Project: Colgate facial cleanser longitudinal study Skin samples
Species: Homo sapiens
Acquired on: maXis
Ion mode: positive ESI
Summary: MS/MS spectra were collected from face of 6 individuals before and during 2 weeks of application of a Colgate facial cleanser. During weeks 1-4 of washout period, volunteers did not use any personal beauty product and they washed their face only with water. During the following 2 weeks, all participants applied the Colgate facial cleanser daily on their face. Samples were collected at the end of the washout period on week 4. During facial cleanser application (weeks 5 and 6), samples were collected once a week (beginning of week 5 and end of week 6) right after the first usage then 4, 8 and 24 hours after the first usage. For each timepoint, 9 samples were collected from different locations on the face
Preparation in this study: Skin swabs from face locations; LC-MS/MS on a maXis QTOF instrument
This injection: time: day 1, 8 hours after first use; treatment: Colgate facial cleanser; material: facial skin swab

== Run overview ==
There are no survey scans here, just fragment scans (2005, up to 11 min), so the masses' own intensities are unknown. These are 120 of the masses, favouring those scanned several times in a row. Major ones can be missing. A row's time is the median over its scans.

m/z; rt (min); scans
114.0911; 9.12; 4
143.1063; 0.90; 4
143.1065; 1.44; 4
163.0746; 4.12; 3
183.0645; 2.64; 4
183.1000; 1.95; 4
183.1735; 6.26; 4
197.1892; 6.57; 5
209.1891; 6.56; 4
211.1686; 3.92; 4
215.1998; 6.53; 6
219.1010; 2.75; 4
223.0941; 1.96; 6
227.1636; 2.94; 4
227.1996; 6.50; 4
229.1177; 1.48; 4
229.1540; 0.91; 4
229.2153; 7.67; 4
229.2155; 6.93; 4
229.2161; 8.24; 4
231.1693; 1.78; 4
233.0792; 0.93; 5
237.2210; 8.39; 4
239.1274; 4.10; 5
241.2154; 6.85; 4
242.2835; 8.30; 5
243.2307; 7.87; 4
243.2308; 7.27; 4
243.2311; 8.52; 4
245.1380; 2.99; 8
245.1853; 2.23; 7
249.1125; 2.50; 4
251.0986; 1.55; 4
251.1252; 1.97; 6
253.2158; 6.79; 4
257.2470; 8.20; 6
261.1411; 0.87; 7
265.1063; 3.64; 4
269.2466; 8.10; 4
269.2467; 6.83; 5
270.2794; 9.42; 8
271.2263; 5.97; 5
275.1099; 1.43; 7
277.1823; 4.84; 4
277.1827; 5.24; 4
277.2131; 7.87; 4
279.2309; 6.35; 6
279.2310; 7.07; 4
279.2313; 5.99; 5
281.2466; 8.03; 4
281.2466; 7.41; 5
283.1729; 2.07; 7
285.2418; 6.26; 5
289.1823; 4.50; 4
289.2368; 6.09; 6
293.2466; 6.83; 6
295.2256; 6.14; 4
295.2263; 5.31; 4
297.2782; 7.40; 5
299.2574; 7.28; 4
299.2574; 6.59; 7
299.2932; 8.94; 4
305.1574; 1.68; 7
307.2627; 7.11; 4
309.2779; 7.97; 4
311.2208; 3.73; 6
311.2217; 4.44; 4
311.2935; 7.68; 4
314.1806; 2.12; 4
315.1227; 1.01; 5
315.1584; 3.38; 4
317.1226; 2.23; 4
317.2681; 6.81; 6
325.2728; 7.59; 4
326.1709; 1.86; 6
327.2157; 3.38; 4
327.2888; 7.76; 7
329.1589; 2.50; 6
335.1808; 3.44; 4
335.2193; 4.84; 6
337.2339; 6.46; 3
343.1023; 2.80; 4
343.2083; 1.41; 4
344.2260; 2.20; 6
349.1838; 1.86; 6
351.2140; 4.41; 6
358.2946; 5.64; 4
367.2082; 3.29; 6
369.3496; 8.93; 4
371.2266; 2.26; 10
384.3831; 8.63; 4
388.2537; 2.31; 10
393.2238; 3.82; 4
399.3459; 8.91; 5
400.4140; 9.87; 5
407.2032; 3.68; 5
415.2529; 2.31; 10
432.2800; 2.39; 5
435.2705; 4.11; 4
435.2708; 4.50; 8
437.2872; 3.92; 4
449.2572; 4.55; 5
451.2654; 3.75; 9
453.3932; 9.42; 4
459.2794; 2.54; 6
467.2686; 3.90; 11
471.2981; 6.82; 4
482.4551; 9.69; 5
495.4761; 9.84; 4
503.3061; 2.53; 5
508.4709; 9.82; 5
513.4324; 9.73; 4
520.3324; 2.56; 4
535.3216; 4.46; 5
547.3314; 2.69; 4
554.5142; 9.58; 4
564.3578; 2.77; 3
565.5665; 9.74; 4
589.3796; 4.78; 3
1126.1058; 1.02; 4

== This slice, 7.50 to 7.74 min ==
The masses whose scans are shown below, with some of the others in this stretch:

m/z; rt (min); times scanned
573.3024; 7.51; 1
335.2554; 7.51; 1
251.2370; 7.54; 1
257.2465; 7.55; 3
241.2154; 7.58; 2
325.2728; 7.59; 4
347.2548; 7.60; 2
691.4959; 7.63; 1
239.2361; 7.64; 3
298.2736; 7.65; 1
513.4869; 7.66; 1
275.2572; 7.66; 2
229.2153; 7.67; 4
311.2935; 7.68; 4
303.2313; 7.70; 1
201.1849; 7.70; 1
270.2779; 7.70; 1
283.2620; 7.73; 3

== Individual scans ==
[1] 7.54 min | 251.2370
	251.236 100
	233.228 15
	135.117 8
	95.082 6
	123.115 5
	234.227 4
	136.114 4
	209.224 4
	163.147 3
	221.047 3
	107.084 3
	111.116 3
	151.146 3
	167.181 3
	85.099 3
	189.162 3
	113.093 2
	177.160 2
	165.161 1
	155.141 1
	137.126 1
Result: Best ion formula, uncertain: C17H31O+. Possibly formed in the source.

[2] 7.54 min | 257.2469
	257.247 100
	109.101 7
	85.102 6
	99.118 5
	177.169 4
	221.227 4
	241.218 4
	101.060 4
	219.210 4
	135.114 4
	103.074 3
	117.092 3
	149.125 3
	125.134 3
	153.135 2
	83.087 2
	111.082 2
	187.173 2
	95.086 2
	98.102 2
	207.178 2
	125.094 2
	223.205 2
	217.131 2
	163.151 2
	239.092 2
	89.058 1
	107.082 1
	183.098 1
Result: Ion C16H33O2+, likely [M+H]+ of C16H32O2; structure open.

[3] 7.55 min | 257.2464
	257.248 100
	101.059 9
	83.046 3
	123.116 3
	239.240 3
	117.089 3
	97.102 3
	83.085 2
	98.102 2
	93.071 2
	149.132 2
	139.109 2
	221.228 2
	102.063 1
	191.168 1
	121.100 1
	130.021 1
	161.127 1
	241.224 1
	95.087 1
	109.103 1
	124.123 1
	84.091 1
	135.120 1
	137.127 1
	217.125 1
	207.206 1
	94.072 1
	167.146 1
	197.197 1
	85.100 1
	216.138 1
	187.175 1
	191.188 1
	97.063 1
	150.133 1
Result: Ion formula C16H33O2+; adduct and structure open.

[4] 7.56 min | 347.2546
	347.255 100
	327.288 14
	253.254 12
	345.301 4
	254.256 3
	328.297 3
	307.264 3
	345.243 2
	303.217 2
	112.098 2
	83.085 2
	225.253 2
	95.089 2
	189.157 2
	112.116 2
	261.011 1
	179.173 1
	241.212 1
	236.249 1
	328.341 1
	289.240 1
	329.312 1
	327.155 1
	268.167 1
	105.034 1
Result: Ion formula C20H36NaO3+; adduct and structure open. Another ion of the same compound would help confirm this.

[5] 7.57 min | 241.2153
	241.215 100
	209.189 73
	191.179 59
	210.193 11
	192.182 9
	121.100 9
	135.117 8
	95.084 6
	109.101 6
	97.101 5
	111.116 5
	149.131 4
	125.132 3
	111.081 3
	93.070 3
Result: Tentatively the lipid FA 14:1 methyl ester (C15H28O2, [M+H]+).
Peaks:
m/z 93.070 C7H9+
m/z 95.084 C7H11+
m/z 97.101 C7H13+
m/z 109.101 C8H13+
m/z 111.081 C7H11O+
m/z 111.116 C8H15+
m/z 121.100 C9H13+
m/z 125.132 C9H17+
m/z 191.179 C14H23+
m/z 209.189 C14H25O+
m/z 241.215 C15H29O2+ (precursor)

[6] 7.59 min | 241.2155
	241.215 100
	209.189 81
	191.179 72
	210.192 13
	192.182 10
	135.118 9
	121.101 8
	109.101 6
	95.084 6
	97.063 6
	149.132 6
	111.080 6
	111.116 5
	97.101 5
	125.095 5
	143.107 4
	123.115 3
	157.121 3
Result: Ion C15H29O2+, likely [M+H]+ of C15H28O2; structure open.
Peaks:
m/z 95.084 C7H11+
m/z 97.063 C6H9O+
m/z 97.101 C7H13+
m/z 109.101 C8H13+
m/z 111.080 C7H11O+
m/z 111.116 C8H15+
m/z 121.101 C9H13+
m/z 125.095 C8H13O+
m/z 143.107 C8H15O2+
m/z 157.121 C9H17O2+
m/z 191.179 C14H23+
m/z 209.189 C14H25O+
m/z 241.215 C15H29O2+ (precursor)

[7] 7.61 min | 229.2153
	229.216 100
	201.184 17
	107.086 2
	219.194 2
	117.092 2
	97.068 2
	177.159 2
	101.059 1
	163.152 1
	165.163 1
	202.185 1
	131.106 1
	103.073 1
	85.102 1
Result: [M+H]+ of C14H28O2; a weak lead is Ethyl dodecanoate, CCCCCCCCCCCC(=O)OCC or something close to it.
Peaks:
m/z 85.102 C6H13+
m/z 101.059 C5H9O2+
m/z 107.086 C8H11+
m/z 131.106 C7H15O2+
m/z 165.163 C12H21+
m/z 201.184 C12H25O2+
m/z 229.216 C14H29O2+ (precursor)

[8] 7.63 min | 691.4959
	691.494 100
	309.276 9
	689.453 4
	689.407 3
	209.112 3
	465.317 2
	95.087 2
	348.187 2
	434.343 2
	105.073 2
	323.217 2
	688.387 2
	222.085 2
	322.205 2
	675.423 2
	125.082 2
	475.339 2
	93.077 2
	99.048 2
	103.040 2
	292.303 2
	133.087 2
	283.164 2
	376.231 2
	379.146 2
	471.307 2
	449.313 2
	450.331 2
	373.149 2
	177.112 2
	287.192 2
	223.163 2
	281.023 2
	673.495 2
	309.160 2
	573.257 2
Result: Ion formula C35H72NaO11+; adduct and structure open. Another ion of the same compound would help confirm this.

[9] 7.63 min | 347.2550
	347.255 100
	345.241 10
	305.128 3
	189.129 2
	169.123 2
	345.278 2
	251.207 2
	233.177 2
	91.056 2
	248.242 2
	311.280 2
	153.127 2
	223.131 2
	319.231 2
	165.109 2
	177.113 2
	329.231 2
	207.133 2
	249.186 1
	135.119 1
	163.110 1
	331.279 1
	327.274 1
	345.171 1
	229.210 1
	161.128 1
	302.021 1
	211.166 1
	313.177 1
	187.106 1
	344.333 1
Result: Ion formula C20H36NaO3+; adduct and structure open. Another ion of the same compound would help confirm this.

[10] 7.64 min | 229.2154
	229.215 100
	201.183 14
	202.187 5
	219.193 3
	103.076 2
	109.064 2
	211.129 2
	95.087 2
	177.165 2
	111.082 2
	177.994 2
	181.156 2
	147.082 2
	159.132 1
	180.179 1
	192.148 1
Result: Ion formula C14H29O2+; adduct and structure open. A better scan would help confirm this.

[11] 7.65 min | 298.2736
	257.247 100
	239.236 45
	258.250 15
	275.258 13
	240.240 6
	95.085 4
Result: Ion formula C18H36NO2+; adduct and structure open.
Peaks:
m/z 95.085 C7H11+
m/z 239.236 C16H31O+
m/z 257.247 C16H33O2+

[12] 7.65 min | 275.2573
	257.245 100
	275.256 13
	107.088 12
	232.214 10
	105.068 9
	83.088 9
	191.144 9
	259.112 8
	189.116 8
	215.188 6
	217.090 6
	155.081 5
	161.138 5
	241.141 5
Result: Best ion formula, uncertain: C16H35O3+. Possibly formed in the source.
Peaks:
m/z 257.245 C16H33O2+
m/z 275.256 C16H35O3+ (precursor)

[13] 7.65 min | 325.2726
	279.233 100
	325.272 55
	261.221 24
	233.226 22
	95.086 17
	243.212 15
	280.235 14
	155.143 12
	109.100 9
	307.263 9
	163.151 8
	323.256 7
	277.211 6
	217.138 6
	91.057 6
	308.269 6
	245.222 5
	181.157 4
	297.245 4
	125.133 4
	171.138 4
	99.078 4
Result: Ion formula C20H37O3+; adduct and structure open. A better scan would help confirm this.
Peaks:
m/z 95.086 C7H11+
m/z 109.100 C8H13+
m/z 125.133 C9H17+
m/z 155.143 C10H19O+
m/z 171.138 C10H19O2+
m/z 181.157 C12H21O+
m/z 233.226 C17H29+
m/z 261.221 C18H29O+
m/z 279.233 C18H31O2+
m/z 307.263 C20H35O2+
m/z 325.272 C20H37O3+ (precursor)

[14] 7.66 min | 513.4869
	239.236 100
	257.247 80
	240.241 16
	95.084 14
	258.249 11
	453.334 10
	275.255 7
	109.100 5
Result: Ion formula C32H65O4+; adduct and structure open. Class: Fatty Acyls.
Peaks:
m/z 95.084 C7H11+
m/z 109.100 C8H13+
m/z 239.236 C16H31O+
m/z 257.247 C16H33O2+
m/z 275.255 C16H35O3+

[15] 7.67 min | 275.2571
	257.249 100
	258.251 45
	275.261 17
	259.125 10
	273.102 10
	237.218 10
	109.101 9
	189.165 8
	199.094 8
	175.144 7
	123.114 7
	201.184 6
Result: Best ion formula, uncertain: C16H35O3+. A better scan would help confirm this.

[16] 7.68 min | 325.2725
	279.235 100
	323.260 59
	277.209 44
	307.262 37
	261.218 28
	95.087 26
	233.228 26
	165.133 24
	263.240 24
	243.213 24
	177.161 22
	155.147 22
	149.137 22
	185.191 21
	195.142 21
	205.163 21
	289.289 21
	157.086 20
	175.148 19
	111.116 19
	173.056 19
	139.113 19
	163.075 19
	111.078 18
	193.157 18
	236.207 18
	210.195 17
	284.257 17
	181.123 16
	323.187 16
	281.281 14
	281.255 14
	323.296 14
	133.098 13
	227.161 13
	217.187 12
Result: Neutral losses: H2O to 307.262, CO2 to 281.281. Fragments with one fitting formula: 139.113 C9H15O+, 111.116 C8H15+. No confident formula. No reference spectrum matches.

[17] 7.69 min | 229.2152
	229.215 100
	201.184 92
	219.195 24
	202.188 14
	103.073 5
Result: [M+H]+ of C14H28O2; a weak lead is Ethyl dodecanoate, CCCCCCCCCCCC(=O)OCC or something close to it.
Peaks:
m/z 201.184 C12H25O2+
m/z 229.215 C14H29O2+ (precursor)

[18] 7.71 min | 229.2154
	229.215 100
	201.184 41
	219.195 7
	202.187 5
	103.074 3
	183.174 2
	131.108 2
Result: [M+H]+ of C14H28O2; a weak lead is Ethyl dodecanoate, CCCCCCCCCCCC(=O)OCC or something close to it.
Peaks:
m/z 103.074 C5H11O2+
m/z 183.174 C12H23O+
m/z 201.184 C12H25O2+
m/z 229.215 C14H29O2+ (precursor)

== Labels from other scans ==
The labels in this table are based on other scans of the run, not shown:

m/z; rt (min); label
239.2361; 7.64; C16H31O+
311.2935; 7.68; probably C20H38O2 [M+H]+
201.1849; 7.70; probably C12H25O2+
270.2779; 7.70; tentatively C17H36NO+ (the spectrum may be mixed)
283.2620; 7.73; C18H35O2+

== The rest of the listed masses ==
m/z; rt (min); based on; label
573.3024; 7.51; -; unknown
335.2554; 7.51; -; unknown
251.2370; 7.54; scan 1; tentatively C17H31O+
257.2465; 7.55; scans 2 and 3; probably C16H32O2 [M+H]+
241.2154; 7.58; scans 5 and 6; tentatively FA 14:1 methyl ester, C15H28O2 [M+H]+
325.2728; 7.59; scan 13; probably C20H37O3+
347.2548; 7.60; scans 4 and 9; probably C20H36NaO3+
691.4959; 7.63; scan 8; probably C35H72NaO11+
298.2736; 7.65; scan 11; C18H36NO2+
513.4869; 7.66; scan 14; C32H65O4+
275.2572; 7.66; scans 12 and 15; tentatively C16H35O3+
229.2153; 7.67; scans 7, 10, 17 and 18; tentatively Ethyl dodecanoate or an isomer, C14H28O2 [M+H]+
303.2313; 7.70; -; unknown